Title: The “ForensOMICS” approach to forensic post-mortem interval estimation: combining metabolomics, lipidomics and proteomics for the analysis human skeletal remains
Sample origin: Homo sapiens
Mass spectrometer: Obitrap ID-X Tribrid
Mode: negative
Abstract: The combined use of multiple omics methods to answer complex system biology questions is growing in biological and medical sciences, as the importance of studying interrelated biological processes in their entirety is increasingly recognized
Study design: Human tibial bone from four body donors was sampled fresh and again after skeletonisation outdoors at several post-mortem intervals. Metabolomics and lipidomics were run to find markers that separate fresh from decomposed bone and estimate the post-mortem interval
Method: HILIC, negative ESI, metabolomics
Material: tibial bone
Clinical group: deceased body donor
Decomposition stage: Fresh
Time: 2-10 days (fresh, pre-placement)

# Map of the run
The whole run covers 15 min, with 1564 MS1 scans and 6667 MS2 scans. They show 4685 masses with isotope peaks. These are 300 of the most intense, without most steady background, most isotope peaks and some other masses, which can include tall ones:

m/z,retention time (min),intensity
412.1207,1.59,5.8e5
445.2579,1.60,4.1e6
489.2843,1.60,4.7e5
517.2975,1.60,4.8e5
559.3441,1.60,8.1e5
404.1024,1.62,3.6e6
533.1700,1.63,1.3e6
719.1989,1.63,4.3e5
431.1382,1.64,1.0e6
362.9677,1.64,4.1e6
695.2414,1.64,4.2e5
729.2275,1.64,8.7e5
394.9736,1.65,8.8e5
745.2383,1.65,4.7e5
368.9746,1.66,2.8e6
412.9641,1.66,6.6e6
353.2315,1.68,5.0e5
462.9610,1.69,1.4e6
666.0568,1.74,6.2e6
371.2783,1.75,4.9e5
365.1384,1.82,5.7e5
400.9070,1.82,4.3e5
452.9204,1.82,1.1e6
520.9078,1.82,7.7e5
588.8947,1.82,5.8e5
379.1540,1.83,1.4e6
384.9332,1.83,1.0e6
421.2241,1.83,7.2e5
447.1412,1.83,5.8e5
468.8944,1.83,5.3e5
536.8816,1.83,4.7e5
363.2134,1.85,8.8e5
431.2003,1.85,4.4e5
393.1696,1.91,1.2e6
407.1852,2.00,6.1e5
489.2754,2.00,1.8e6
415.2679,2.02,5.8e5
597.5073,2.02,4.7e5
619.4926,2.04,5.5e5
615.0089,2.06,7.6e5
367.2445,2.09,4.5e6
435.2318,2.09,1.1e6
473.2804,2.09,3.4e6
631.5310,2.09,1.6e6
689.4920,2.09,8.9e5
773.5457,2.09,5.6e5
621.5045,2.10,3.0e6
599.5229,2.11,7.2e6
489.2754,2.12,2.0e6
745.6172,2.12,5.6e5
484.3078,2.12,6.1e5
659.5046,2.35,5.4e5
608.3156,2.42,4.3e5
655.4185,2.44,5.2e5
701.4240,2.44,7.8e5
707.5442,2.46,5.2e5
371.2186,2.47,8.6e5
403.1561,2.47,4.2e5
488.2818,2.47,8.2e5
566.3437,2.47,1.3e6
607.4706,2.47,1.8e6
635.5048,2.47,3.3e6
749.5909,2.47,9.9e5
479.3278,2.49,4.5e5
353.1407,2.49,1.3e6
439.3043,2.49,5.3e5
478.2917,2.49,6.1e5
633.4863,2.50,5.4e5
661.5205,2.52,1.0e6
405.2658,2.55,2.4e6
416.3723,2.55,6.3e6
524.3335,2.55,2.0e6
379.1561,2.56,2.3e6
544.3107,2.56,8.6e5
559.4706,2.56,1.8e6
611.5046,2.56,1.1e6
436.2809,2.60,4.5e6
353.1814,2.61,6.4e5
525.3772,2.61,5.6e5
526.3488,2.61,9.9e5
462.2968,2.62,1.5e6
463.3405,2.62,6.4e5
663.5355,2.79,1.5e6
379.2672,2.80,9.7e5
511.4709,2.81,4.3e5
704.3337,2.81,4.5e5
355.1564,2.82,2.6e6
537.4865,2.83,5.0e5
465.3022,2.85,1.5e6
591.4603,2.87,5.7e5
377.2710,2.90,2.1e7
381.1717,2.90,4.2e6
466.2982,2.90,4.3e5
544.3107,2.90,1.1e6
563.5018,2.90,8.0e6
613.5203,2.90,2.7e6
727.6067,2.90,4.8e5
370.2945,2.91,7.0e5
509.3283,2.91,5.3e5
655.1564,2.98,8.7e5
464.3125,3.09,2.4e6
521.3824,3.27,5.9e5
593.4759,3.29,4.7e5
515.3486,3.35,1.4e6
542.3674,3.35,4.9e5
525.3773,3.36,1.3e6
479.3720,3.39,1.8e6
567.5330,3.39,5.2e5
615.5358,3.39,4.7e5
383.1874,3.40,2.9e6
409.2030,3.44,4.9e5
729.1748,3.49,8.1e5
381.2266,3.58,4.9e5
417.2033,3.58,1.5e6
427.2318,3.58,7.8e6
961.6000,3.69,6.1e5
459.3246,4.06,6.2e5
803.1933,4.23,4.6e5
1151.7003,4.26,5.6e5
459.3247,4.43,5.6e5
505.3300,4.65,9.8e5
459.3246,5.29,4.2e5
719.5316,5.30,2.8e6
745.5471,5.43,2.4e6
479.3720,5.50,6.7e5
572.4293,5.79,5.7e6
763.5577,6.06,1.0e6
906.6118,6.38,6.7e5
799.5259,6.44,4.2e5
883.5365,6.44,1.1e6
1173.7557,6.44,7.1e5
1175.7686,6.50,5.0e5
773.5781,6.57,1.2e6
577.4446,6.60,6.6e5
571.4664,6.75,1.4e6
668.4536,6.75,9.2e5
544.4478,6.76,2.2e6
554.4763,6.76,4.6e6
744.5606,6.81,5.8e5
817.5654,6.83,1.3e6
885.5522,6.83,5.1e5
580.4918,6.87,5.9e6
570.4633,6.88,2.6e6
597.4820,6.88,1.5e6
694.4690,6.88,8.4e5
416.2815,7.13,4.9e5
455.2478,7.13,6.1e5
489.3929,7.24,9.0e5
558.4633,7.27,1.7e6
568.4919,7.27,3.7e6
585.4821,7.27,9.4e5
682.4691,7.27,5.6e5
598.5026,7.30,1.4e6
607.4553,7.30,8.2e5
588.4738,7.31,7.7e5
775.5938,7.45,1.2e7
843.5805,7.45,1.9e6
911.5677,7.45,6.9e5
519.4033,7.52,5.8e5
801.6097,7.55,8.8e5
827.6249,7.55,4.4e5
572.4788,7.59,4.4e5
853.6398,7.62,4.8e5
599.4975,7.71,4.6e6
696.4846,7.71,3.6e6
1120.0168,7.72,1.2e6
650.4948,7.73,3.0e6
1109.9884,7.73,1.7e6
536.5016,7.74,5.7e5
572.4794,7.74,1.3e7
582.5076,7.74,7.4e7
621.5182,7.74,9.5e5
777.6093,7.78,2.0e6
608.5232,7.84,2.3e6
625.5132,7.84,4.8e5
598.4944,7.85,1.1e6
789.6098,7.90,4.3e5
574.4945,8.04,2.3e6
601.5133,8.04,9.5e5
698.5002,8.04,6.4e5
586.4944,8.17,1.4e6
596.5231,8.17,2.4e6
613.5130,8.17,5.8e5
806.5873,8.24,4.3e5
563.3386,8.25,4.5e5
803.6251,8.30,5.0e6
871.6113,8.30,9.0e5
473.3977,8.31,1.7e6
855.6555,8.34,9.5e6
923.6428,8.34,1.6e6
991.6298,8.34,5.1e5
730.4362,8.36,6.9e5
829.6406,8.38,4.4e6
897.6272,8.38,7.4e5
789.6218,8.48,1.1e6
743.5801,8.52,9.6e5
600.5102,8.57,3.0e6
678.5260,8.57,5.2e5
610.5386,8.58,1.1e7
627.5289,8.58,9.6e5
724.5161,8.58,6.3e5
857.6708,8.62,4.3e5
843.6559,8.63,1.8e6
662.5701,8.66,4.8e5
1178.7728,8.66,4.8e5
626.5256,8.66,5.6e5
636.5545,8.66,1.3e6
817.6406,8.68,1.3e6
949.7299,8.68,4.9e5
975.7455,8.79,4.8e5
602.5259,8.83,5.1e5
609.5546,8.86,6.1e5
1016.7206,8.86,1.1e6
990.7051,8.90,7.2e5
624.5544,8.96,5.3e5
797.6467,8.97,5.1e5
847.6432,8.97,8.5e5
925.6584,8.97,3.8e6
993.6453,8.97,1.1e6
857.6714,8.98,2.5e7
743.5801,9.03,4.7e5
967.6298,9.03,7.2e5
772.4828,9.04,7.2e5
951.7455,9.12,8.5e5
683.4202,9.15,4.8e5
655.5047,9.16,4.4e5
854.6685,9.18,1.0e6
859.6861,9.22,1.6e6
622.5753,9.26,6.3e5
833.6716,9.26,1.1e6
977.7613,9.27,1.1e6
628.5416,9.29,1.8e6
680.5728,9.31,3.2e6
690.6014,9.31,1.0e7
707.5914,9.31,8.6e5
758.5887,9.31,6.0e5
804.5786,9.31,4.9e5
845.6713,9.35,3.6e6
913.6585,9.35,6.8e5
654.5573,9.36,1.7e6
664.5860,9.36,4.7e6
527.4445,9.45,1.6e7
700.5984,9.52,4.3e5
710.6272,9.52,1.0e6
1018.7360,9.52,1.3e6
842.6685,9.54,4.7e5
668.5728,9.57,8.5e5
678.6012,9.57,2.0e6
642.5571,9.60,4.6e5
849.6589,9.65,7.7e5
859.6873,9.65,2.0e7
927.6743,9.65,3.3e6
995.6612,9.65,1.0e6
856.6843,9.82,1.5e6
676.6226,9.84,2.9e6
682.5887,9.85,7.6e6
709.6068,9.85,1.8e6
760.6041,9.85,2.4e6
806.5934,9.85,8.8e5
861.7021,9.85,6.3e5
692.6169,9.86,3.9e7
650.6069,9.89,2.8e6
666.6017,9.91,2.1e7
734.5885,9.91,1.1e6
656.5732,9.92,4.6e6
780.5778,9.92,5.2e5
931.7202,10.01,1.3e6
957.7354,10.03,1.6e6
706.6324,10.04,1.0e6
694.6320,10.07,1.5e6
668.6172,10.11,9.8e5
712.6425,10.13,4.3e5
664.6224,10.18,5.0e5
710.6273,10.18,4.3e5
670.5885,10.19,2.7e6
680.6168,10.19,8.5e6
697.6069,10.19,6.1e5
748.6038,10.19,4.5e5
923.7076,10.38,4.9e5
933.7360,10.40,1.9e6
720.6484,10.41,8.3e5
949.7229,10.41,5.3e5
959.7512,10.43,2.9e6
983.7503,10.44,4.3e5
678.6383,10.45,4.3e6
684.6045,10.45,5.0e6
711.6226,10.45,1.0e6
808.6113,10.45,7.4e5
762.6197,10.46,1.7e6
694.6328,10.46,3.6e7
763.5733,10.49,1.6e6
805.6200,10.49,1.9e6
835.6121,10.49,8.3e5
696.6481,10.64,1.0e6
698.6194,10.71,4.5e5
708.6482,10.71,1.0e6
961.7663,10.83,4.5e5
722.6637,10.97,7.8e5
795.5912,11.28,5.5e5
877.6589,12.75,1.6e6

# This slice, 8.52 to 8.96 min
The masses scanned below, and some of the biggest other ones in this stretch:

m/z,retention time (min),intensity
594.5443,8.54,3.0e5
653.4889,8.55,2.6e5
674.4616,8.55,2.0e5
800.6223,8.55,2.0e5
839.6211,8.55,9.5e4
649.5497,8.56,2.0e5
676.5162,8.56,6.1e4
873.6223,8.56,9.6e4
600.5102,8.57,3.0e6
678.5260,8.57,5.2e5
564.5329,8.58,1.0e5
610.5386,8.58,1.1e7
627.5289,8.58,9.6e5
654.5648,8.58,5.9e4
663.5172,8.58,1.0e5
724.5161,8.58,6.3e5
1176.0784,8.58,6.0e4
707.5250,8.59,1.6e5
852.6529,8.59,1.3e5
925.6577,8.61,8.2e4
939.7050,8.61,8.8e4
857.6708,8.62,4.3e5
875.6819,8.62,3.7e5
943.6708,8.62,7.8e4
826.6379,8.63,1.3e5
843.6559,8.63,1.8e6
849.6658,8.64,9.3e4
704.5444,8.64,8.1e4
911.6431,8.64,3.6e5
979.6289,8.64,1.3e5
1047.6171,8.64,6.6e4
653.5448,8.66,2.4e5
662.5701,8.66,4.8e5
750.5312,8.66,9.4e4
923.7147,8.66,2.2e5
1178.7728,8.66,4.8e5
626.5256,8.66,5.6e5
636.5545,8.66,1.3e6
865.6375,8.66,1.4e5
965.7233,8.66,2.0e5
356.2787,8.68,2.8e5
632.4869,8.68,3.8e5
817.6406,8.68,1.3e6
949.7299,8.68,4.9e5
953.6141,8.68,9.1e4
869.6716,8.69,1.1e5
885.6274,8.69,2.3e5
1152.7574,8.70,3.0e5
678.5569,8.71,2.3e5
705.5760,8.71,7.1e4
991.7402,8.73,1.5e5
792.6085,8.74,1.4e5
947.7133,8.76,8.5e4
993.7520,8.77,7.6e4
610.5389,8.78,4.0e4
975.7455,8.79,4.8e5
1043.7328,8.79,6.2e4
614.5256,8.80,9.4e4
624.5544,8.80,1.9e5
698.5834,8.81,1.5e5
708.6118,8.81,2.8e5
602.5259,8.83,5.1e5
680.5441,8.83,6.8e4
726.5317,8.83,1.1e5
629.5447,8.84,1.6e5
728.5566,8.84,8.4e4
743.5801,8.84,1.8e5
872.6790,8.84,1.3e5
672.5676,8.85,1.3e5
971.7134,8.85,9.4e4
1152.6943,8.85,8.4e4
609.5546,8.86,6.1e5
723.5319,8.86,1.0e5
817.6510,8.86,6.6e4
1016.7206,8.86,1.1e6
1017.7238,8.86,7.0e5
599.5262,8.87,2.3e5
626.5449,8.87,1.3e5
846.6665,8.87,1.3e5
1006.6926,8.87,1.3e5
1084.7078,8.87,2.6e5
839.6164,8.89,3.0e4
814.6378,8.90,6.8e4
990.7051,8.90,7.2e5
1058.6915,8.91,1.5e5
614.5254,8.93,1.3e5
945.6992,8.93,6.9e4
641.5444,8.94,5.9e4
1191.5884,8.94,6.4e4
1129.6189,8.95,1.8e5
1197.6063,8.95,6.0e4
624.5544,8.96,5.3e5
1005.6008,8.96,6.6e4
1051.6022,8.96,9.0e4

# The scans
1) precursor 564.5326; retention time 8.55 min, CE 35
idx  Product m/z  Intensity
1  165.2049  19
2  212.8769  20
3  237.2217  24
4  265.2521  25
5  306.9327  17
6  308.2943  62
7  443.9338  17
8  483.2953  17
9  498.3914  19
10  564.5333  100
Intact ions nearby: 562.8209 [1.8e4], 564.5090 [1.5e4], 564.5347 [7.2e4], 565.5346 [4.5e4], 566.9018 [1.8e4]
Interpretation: A weak lead: Cer 36:1;O2, C36H71NO3, [M-H]-.

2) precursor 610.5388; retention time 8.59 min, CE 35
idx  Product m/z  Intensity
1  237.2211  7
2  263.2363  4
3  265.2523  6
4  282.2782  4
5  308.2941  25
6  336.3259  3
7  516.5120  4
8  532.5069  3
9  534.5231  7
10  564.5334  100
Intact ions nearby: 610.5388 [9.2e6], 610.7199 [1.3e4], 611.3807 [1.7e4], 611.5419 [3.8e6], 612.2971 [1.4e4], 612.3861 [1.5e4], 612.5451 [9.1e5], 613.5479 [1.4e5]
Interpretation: Appears at about the same time as scan 1, and together they fit one molecule, C36H71NO3, as [M-H]- there and [M+HCOO]- here. That would make the ion C37H72NO5-.
Assigned peaks: m/z 237.2211 C16H29O-; m/z 263.2363 C18H31O-; m/z 265.2523 C18H33O-; m/z 308.2941 C20H38NO-; m/z 516.5120 C35H66NO- loss of C2H6O4; m/z 534.5231 C35H68NO2- loss of C2H4O3; m/z 564.5334 C36H70NO3- loss of CH2O2

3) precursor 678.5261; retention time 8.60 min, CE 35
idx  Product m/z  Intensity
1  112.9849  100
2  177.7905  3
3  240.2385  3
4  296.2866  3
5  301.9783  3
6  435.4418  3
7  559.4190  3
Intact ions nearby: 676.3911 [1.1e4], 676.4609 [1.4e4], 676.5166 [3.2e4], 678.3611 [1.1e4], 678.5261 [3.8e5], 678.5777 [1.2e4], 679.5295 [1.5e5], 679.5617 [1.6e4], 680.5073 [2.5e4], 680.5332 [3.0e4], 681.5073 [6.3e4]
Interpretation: Appears at about the same time as scan 1, and together they fit one molecule, C36H71NO3, as [M-H]- there and [M+CF3COO]- here. Going by this scan only: Ion formula C38H73NNaO7-; adduct and structure open. Another ion of the same compound would help confirm this.
Assigned peaks: m/z 112.9849 C2H2NaO4-

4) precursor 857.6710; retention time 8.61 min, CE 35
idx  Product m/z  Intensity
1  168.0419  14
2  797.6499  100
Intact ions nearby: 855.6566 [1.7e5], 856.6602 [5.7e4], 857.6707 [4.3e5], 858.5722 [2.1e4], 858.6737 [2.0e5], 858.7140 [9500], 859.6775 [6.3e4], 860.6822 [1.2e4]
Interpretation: [M+HCOO]- of SM 42:2;O2, C47H93N2O6P.
Assigned peaks: m/z 168.0419 C4H11NO4P-; m/z 797.6499 C46H90N2O6P- loss of C2H4O2

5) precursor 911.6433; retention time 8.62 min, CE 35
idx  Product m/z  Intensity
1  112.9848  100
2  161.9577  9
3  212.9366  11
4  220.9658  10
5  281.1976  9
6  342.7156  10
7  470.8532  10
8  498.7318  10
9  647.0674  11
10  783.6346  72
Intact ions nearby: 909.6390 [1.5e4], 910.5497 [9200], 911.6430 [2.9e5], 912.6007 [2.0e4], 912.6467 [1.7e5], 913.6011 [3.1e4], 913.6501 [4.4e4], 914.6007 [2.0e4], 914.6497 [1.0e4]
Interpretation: Ion formula C48H93N2NaO10P-; adduct and structure open. Another ion of the same compound would help confirm this.
Assigned peaks: m/z 112.9848 C2H2NaO4-

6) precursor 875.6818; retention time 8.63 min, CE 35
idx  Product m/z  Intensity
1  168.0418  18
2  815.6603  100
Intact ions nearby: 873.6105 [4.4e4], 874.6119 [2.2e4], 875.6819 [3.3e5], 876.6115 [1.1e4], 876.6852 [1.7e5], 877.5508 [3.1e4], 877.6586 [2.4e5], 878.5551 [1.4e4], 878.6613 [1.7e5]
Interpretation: Likely the lipid SM 42:1;O3 (C47H95N2O7P, [M+HCOO]-).
Assigned peaks: m/z 168.0418 C4H11NO4P-; m/z 815.6603 C46H92N2O7P- loss of C2H4O2

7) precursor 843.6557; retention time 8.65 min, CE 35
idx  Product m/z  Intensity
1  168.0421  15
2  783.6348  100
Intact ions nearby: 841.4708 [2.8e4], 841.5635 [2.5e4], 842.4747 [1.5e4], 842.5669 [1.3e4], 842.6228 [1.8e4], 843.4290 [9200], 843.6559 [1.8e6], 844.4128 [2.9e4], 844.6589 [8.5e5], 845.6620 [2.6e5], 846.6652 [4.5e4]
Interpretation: [M+HCOO]- of SM 41:2;O2, C46H91N2O6P.
Assigned peaks: m/z 168.0421 C4H11NO4P-; m/z 783.6348 C45H88N2O6P- loss of C2H4O2

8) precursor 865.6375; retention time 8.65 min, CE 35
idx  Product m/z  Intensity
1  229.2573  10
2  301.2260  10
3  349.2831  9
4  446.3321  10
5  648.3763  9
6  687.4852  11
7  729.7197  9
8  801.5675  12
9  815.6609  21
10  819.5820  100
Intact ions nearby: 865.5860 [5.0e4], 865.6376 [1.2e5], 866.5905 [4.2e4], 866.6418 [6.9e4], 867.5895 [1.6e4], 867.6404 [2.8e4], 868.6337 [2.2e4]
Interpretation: Ion formula C47H91N2NaO8P-; adduct and structure open. Another ion of the same compound would help confirm this.
Assigned peaks: m/z 819.5820 C46H85NaO8P- loss of CH6N2

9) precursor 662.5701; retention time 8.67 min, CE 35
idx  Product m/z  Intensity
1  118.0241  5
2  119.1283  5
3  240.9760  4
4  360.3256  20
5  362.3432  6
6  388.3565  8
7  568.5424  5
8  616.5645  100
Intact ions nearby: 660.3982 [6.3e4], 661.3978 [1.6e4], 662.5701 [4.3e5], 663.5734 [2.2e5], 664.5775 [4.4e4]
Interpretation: Ion formula C41H76NO5-; adduct and structure open. Class: Sphingolipids.
Assigned peaks: m/z 360.3256 C24H42NO-; m/z 362.3432 C24H44NO-; m/z 388.3565 C26H46NO-; m/z 568.5424 C39H70NO- loss of C2H6O4; m/z 616.5645 C40H74NO3- loss of CH2O2

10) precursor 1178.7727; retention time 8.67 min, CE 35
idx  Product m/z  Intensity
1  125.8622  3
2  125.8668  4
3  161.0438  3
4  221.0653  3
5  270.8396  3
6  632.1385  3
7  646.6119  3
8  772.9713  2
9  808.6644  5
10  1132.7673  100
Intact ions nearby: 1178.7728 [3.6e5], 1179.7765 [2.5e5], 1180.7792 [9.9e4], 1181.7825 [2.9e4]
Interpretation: Ion formula C61H112NO20-; adduct and structure open. Class: Sphingolipids.
Assigned peaks: m/z 808.6644 C48H90NO8-; m/z 1132.7673 C60H110NO18- loss of CH2O2

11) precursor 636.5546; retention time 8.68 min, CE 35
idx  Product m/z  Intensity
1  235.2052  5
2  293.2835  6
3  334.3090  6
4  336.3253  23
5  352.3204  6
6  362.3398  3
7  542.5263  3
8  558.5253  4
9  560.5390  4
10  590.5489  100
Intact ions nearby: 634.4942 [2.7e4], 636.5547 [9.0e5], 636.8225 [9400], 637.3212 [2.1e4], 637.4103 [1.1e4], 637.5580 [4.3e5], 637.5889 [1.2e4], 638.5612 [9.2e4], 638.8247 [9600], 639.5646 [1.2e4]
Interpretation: Ion formula C39H74NO5-; adduct and structure open. Class: Fatty Acyls.
Assigned peaks: m/z 235.2052 C16H27O-; m/z 293.2835 C20H37O-; m/z 334.3090 C22H40NO-; m/z 336.3253 C22H42NO-; m/z 352.3204 C22H42NO2-; m/z 560.5390 C37H70NO2- loss of C2H4O3; m/z 590.5489 C38H72NO3- loss of CH2O2

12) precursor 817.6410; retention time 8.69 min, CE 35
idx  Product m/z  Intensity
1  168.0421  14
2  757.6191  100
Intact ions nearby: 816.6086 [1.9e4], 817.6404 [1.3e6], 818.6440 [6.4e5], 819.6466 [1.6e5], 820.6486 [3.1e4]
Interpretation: [M+HCOO]- of SM 39:1;O2, C44H89N2O6P.
Assigned peaks: m/z 168.0421 C4H11NO4P-; m/z 757.6191 C43H86N2O6P- loss of C2H4O2

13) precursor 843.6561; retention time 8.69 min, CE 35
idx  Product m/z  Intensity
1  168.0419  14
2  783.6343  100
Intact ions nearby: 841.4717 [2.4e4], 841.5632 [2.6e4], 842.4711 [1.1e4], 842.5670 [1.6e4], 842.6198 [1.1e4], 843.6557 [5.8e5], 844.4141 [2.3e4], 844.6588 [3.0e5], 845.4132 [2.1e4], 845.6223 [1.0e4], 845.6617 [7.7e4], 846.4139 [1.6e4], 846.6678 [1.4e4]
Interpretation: [M+HCOO]- of SM 41:2;O2, C46H91N2O6P.
Assigned peaks: m/z 168.0419 C4H11NO4P-; m/z 783.6343 C45H88N2O6P- loss of C2H4O2

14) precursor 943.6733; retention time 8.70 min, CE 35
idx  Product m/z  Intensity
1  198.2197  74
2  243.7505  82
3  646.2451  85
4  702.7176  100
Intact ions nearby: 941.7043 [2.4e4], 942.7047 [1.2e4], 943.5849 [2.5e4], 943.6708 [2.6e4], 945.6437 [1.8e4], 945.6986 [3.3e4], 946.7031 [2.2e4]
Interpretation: Comes out with scan 6, and the two masses fit one molecule, C47H95N2O7P, as [M+HCOO]- there and [M+HCOO+HCOONa]- here. That would make the ion C49H97N2NaO11P-.

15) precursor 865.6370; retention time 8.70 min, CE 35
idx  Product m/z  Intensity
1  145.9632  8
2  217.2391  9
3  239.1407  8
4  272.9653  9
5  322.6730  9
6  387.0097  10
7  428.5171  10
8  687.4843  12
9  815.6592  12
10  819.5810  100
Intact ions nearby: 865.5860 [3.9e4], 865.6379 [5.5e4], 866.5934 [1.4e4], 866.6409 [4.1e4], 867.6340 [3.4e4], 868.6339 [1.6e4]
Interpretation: Ion formula C47H91N2NaO8P-; adduct and structure open. Another ion of the same compound would help confirm this.
Assigned peaks: m/z 819.5810 C46H85NaO8P- loss of CH6N2

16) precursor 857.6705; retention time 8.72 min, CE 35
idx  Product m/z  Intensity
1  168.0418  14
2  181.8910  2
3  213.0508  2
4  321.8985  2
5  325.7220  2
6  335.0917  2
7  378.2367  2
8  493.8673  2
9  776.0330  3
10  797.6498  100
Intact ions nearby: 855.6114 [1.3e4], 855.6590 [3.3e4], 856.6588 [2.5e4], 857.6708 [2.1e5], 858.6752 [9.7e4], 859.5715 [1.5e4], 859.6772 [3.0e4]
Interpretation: sphingomyelin; SM 42:2;O2; C47H93N2O6P; [M+HCOO]-.
Assigned peaks: m/z 168.0418 C4H11NO4P-; m/z 797.6498 C46H90N2O6P- loss of C2H4O2

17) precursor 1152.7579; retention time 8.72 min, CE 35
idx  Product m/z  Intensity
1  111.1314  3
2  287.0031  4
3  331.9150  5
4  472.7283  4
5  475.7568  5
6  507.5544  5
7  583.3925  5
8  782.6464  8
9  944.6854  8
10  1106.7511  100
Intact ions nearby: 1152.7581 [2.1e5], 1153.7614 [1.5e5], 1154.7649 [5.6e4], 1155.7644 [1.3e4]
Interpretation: Ion formula C59H110NO20-; adduct and structure open. Class: Sphingolipids.
Assigned peaks: m/z 287.0031 C10H7O10-; m/z 782.6464 C46H88NO8-; m/z 944.6854 C48H98NO16-; m/z 1106.7511 C58H108NO18- loss of CH2O2

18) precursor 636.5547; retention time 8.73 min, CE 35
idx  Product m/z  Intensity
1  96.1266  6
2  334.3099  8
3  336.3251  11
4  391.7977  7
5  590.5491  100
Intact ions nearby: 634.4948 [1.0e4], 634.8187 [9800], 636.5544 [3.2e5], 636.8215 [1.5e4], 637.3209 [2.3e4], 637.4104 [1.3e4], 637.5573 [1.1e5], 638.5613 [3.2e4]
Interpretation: Ion formula C39H74NO5-; adduct and structure open.
Assigned peaks: m/z 334.3099 C22H40NO-; m/z 336.3251 C22H42NO-; m/z 590.5491 C38H72NO3- loss of CH2O2

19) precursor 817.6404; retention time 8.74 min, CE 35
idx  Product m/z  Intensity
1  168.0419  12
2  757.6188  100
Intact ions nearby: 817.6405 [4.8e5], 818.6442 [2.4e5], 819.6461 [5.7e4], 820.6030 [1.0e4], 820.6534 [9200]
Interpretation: [M+HCOO]- of SM 39:1;O2, C44H89N2O6P.
Assigned peaks: m/z 168.0419 C4H11NO4P-; m/z 757.6188 C43H86N2O6P- loss of C2H4O2

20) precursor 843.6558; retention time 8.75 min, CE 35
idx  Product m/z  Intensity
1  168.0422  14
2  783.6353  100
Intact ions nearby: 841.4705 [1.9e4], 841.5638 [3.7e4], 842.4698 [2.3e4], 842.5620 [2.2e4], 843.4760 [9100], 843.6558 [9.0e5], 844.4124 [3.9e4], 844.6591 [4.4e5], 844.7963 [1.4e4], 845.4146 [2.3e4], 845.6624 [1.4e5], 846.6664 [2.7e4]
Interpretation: [M+HCOO]- of SM 41:2;O2, C46H91N2O6P.
Assigned peaks: m/z 168.0422 C4H11NO4P-; m/z 783.6353 C45H88N2O6P- loss of C2H4O2

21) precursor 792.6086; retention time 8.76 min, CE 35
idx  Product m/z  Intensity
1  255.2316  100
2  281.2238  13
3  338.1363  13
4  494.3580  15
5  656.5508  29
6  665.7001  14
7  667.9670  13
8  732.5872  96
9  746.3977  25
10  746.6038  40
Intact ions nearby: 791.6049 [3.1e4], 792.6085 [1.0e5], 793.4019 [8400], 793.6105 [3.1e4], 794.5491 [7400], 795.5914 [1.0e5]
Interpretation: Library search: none. No confident formula. Mass differences fit CH2O2 to 746.6038, C2H4O2 to 732.5872.

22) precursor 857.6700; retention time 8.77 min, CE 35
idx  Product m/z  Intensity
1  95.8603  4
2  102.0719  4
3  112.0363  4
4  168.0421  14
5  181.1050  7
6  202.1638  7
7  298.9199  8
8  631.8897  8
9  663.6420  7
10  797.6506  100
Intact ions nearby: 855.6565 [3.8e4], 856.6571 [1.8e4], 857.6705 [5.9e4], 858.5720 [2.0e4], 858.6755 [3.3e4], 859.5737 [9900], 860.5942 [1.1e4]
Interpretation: Fragments are those of a sphingomyelin. Mass fits SM 42:2;O2, C47H93N2O6P, as [M+HCOO]-.
Assigned peaks: m/z 168.0421 C4H11NO4P-; m/z 797.6506 C46H90N2O6P- loss of C2H4O2

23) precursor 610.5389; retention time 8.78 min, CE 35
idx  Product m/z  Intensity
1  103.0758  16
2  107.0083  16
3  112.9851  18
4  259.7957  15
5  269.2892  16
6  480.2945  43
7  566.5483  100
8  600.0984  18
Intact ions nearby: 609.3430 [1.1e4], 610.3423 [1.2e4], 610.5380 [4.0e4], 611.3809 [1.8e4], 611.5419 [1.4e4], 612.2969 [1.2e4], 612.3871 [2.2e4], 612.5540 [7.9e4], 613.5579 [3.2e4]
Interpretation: Ion formula probably C37H72NO5-. Some main peaks are unassigned, so the spectrum may be mixed.

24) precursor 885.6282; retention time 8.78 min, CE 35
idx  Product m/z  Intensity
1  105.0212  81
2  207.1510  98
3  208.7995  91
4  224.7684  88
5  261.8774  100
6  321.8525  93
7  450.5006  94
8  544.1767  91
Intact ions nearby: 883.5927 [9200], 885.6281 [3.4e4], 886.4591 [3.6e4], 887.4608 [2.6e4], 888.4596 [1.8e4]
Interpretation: Comes out with scan 12, and together they fit one molecule, C44H89N2O6P, as [M+HCOO]- there and [M+HCOO+HCOONa]- here. So this ion is probably C46H91N2NaO10P-.

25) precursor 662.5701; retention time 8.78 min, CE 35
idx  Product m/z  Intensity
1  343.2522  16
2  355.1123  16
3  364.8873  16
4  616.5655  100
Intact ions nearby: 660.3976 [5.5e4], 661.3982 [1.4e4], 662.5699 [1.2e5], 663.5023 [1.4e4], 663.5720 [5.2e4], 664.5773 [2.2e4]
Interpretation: Ion formula probably C41H76NO5-. Class: Sphingolipids.
Assigned peaks: m/z 616.5655 C40H74NO3- loss of CH2O2

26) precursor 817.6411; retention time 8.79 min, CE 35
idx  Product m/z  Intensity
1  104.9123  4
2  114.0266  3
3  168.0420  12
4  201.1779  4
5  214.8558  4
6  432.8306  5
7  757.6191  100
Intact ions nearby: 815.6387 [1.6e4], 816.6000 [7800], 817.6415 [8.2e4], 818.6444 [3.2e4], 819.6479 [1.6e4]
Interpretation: Level 3: SM 39:1;O2 | C44H89N2O6P | [M+HCOO]-.
Assigned peaks: m/z 168.0420 C4H11NO4P-; m/z 757.6191 C43H86N2O6P- loss of C2H4O2

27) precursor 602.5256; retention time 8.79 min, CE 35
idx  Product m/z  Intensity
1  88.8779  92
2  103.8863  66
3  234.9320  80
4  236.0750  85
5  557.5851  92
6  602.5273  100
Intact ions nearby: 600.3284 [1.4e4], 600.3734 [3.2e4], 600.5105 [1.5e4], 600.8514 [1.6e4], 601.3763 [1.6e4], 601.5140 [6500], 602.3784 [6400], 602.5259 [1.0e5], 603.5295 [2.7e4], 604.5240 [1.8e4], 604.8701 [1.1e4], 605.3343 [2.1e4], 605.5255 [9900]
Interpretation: Likely inorganic or metal-containing ion.

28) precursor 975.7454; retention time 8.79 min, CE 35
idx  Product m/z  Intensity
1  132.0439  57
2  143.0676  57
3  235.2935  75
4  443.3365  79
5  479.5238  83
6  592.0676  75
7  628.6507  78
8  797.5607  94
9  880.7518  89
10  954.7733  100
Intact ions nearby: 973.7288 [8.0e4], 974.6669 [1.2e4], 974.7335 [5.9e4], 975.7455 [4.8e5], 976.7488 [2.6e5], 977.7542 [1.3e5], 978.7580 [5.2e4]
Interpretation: Ion formula probably C65H99O6-. A better scan would help confirm this. Some main peaks are unassigned, so the spectrum may be mixed.

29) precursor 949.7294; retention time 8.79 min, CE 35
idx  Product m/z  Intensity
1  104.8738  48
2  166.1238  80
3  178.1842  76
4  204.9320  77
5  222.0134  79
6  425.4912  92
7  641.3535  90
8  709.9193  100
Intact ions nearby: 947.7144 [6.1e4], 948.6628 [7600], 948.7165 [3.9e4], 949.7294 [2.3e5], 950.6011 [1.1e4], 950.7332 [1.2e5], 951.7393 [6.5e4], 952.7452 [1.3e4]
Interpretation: Ion formula probably C63H97O6-. A better scan would help confirm this. Some main peaks are unassigned, so the spectrum may be mixed.

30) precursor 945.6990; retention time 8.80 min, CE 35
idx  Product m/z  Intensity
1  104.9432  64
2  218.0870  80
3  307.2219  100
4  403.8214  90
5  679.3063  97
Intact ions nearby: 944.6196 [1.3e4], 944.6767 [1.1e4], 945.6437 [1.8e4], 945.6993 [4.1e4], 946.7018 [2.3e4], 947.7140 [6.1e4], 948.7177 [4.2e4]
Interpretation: Ion formula probably C56H97O11-. A better scan would help confirm this. Some main peaks are unassigned, so the spectrum may be mixed.

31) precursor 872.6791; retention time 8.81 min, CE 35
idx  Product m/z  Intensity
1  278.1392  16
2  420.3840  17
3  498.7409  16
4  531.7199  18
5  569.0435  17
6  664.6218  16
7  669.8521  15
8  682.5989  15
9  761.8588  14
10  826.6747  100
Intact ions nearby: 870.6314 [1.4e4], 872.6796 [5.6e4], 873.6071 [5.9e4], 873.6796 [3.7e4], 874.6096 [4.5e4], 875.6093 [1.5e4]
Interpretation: Ion formula probably C49H94NO11-. A better scan would help confirm this.
Assigned peaks: m/z 278.1392 C15H20NO4-; m/z 420.3840 C27H50NO2-; m/z 664.6218 C42H82NO4-; m/z 682.5989 C41H80NO6-; m/z 826.6747 C48H92NO9- loss of CH2O2

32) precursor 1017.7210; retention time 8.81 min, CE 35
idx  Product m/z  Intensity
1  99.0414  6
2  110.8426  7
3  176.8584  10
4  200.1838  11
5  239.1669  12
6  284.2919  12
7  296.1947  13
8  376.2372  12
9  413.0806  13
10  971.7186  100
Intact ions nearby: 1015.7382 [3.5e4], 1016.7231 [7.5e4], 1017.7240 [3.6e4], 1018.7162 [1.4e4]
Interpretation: Ion formula C55H102NO15-; adduct and structure open. Class: Sphingolipids. The selected precursor is its M+1 isotope peak.

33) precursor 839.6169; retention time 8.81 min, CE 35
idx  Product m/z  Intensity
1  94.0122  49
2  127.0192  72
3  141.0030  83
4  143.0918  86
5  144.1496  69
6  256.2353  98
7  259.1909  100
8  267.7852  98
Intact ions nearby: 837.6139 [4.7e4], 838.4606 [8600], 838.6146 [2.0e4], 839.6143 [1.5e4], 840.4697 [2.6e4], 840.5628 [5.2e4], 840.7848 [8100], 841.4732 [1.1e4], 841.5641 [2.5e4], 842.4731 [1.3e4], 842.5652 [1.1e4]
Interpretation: Ion formula probably C45H89N2NaO8P-. Another ion of the same compound would help confirm this.

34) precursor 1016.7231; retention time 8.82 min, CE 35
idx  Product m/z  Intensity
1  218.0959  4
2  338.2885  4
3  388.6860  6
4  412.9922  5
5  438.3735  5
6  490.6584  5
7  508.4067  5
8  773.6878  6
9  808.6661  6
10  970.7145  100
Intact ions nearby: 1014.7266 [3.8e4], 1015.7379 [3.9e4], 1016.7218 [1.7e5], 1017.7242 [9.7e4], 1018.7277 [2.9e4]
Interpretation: Ion formula C55H102NO15-; adduct and structure open. Class: Sphingolipids. A better scan would help confirm this.
Assigned peaks: m/z 218.0959 C16H12N-; m/z 438.3735 C30H48NO-; m/z 773.6878 C46H93O8-; m/z 808.6661 C48H90NO8-; m/z 970.7145 C54H100NO13- loss of CH2O2

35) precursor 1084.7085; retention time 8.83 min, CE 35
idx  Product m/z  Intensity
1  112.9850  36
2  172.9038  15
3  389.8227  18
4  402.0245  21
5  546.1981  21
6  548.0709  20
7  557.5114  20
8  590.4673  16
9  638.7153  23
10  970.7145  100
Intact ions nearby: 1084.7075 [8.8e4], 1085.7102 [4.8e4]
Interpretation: Comes out with scan 34, and together they fit one molecule, C54H101NO13, as [M+HCOO]- there and [M+HCOO+HCOONa]- here. The ion is then C56H103NNaO17-.

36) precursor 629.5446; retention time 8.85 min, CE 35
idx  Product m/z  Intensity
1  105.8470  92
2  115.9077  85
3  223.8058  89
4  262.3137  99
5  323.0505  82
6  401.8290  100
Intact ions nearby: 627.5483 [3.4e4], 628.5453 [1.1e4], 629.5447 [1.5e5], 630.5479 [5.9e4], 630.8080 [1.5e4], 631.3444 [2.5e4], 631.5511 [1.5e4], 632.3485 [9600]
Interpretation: Likely inorganic or metal-containing ion.

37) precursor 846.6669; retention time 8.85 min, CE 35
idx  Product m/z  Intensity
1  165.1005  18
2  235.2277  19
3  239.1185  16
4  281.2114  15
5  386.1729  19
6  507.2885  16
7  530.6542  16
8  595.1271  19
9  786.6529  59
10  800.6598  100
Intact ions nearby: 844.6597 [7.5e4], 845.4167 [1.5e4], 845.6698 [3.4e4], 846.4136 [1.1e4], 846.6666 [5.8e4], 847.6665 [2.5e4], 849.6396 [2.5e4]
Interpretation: Ion formula probably C47H92NO11-.
Assigned peaks: m/z 281.2114 C17H29O3-; m/z 800.6598 C46H90NO9- loss of CH2O2

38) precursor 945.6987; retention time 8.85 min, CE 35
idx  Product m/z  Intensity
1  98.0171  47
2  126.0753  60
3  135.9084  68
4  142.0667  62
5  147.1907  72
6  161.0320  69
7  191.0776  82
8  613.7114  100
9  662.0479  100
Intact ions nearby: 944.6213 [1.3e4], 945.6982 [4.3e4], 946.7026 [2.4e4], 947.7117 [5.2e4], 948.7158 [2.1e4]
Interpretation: Ion formula probably C56H97O11-. A better scan would help confirm this. Some main peaks are unassigned, so the spectrum may be mixed.

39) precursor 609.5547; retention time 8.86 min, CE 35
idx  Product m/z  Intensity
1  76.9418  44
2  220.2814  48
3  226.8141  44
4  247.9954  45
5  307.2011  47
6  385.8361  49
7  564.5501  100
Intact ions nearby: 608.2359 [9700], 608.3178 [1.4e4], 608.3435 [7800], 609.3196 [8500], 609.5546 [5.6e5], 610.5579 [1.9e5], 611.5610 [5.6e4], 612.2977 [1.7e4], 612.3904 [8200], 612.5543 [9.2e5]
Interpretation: Ion formula C37H73N2O4-; adduct and structure open. A better scan would help confirm this. Some main peaks are unassigned, so the spectrum may be mixed.

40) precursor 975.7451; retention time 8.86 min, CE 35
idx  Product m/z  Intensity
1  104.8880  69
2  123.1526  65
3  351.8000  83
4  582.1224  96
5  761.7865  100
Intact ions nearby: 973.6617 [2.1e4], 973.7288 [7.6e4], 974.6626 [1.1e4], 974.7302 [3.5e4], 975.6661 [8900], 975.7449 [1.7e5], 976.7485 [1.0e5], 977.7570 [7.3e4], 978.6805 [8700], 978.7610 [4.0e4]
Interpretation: Ion formula probably C65H99O6-. A better scan would help confirm this. Some main peaks are unassigned, so the spectrum may be mixed.

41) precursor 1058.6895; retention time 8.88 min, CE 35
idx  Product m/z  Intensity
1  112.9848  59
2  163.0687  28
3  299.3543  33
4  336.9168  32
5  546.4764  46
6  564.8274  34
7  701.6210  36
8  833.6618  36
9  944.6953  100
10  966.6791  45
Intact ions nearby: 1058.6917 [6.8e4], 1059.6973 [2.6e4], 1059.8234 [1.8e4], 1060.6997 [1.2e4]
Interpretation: Ion formula probably C54H101NNaO17-. Another ion of the same compound would help confirm this.
Assigned peaks: m/z 112.9848 C2H2NaO4-; m/z 701.6210 C42H85O7-

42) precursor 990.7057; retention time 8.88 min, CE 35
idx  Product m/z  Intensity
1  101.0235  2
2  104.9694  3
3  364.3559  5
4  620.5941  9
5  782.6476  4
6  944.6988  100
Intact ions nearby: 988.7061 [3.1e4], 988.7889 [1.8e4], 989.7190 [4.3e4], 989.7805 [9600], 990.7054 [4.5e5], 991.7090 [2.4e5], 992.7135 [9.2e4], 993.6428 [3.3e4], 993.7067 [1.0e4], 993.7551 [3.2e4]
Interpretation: Ion formula probably C53H100NO15-. A better scan would help confirm this.
Assigned peaks: m/z 364.3559 C24H46NO-; m/z 620.5941 C40H78NO3-; m/z 944.6988 C52H98NO13- loss of CH2O2

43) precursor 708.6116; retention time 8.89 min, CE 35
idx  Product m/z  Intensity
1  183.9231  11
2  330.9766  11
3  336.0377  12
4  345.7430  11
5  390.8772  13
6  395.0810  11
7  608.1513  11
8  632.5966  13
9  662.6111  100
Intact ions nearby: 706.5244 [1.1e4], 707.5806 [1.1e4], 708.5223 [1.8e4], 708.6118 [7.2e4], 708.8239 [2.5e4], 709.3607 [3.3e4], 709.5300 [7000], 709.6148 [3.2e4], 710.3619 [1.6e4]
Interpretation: Ion formula probably C43H82NO6-.
Assigned peaks: m/z 632.5966 C41H78NO3- loss of C2H4O3; m/z 662.6111 C42H80NO4- loss of CH2O2

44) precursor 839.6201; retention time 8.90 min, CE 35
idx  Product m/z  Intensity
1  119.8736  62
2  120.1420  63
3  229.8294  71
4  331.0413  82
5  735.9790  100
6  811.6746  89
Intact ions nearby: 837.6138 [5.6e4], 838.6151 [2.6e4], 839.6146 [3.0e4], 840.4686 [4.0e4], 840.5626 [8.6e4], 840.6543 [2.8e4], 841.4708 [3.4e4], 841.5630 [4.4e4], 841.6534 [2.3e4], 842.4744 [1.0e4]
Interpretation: Ion formula probably C45H89N2NaO8P-. Another ion of the same compound would help confirm this. Some main peaks are unassigned, so the spectrum may be mixed.

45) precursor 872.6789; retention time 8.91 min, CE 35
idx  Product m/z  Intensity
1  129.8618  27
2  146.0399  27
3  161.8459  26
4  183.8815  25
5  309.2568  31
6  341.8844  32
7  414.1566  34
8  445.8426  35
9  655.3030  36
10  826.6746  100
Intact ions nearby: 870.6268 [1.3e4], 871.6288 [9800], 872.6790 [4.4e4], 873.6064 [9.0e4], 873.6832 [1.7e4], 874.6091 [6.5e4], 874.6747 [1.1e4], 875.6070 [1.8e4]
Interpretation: Ion formula probably C49H94NO11-. A better scan would help confirm this. Some main peaks are unassigned, so the spectrum may be mixed.

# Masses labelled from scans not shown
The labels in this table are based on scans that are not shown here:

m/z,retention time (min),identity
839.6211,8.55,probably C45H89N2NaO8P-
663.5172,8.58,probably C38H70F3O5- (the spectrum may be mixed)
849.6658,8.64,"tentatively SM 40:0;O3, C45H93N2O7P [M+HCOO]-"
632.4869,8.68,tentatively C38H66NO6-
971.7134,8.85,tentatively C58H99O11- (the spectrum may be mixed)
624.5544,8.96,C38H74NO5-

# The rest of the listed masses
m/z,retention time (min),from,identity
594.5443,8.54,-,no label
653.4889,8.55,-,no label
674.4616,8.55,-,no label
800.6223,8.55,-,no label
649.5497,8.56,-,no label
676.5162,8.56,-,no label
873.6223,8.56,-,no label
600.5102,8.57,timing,probably [M+Cl]- of the molecule that gives 564.5329 (tentatively Cer 36:1;O2)
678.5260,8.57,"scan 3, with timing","probably C38H73NNaO7-, though it may just be [M+CF3COO]- of the molecule that gives 564.5329 (tentatively Cer 36:1;O2)"
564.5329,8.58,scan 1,"tentatively Cer 36:1;O2, C36H71NO3 [M-H]-"
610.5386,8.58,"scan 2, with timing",probably [M+HCOO]- of the molecule that gives 564.5329 (tentatively Cer 36:1;O2)
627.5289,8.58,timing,probably [M+NO3]- of the molecule that gives 564.5329 (tentatively Cer 36:1;O2)
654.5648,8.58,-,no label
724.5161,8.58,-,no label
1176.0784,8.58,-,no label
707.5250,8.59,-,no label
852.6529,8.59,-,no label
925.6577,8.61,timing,probably [M+HCOO+HCOONa]- of the molecule that gives 857.6708 (SM 42:2;O2)
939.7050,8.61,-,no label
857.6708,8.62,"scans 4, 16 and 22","SM 42:2;O2, C47H93N2O6P [M+HCOO]-"
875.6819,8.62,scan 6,"likely SM 42:1;O3, C47H95N2O7P [M+HCOO]-"
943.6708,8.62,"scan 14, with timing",probably [M+HCOO+HCOONa]- of the molecule that gives 875.6819 (likely SM 42:1;O3)
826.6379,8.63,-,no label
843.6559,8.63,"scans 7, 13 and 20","SM 41:2;O2, C46H91N2O6P [M+HCOO]-"
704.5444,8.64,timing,probably [M+HCOO+HCOONa]- of the molecule that gives 636.5545 (C38H73NO3)
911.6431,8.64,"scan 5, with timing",probably [M+HCOO+HCOONa]- of the molecule that gives 843.6559 (SM 41:2;O2)
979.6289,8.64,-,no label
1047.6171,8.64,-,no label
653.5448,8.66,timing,probably [M+NO3]- of the molecule that gives 636.5545 (C38H73NO3)
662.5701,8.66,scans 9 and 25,C41H76NO5-
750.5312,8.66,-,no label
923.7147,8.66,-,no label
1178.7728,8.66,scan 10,C61H112NO20-
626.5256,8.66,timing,probably [M+Cl]- of the molecule that gives 636.5545 (C38H73NO3)
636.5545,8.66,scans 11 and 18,"C39H74NO5-, which with 626.5256, 653.5448 and 704.5444 fits [M+HCOO]- of C38H73NO3"
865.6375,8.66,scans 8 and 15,probably C47H91N2NaO8P-
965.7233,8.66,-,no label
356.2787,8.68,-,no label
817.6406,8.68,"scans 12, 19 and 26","SM 39:1;O2, C44H89N2O6P [M+HCOO]-"
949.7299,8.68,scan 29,tentatively C63H97O6- (the spectrum may be mixed)
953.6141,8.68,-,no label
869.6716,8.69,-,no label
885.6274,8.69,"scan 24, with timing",probably [M+HCOO+HCOONa]- of the molecule that gives 817.6406 (SM 39:1;O2)
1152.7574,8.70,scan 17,C59H110NO20-
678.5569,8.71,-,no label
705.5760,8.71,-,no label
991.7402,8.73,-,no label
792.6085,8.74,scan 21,no label
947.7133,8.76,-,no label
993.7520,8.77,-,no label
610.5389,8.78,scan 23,tentatively C37H72NO5- (the spectrum may be mixed)
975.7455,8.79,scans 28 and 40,tentatively C65H99O6- (the spectrum may be mixed)
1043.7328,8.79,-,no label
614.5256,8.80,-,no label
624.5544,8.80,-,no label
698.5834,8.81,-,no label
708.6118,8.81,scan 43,tentatively C43H82NO6-
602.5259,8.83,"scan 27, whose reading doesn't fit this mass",no label
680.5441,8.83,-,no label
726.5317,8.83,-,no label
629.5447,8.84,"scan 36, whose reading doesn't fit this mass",no label
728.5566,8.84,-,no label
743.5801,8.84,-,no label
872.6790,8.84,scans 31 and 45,tentatively C49H94NO11-
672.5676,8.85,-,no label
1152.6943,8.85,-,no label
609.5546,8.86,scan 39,"probably C37H73N2O4- (the spectrum may be mixed), which with 599.5262 and 626.5449 fits [M+HCOO]- of C36H72N2O2"
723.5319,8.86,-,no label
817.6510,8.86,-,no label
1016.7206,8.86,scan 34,"probably C55H102NO15-, which with 1006.6926 and 1084.7078 fits [M+HCOO]- of C54H101NO13"
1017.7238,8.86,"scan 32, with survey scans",probably an isotope peak of 1016.7206
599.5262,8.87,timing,probably [M+Cl]- of the molecule that gives 609.5546 (C36H72N2O2)
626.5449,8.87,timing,probably [M+NO3]- of the molecule that gives 609.5546 (C36H72N2O2)
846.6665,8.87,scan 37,tentatively C47H92NO11-
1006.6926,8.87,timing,probably [M+Cl]- of the molecule that gives 1016.7206 (C54H101NO13)
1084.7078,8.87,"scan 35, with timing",probably [M+HCOO+HCOONa]- of the molecule that gives 1016.7206 (C54H101NO13)
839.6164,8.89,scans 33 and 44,tentatively C45H89N2NaO8P-
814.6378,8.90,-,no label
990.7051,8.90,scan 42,tentatively C53H100NO15-
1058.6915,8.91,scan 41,tentatively C54H101NNaO17-
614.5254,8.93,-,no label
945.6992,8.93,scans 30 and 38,tentatively C56H97O11- (the spectrum may be mixed)
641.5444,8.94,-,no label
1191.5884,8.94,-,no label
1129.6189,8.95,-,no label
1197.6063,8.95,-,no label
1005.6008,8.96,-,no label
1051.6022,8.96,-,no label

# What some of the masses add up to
- At 8.58 min, 4 masses probably come from one molecule, tentatively Cer 36:1;O2 (C36H71NO3): 564.5329 [M-H]-, 610.5386 [M+HCOO]-, 600.5102 [M+Cl]- and 627.5289 [M+NO3]-.
- At 8.62 min, 2 masses probably come from one molecule, SM 42:2;O2 (C47H93N2O6P): 857.6708 [M+HCOO]- and 925.6577 [M+HCOO+HCOONa]-.
- At 8.62 min, 2 masses probably come from one molecule, likely SM 42:1;O3 (C47H95N2O7P): 875.6819 [M+HCOO]- and 943.6708 [M+HCOO+HCOONa]-.
- At 8.63 min, 2 masses probably come from one molecule, SM 41:2;O2 (C46H91N2O6P): 843.6559 [M+HCOO]- and 911.6431 [M+HCOO+HCOONa]-.
- At 8.66 min, 4 masses probably come from one molecule, C38H73NO3: 636.5545 [M+HCOO]-, 626.5256 [M+Cl]-, 653.5448 [M+NO3]- and 704.5444 [M+HCOO+HCOONa]-.
- At 8.68 min, 2 masses probably come from one molecule, SM 39:1;O2 (C44H89N2O6P): 817.6406 [M+HCOO]- and 885.6274 [M+HCOO+HCOONa]-.
- At 8.86 min, 3 masses probably come from one molecule, C54H101NO13: 1016.7206 [M+HCOO]-, 1006.6926 [M+Cl]- and 1084.7078 [M+HCOO+HCOONa]-.
- At 8.86 min, 3 masses probably come from one molecule, C36H72N2O2: 609.5546 [M+HCOO]-, 599.5262 [M+Cl]- and 626.5449 [M+NO3]-.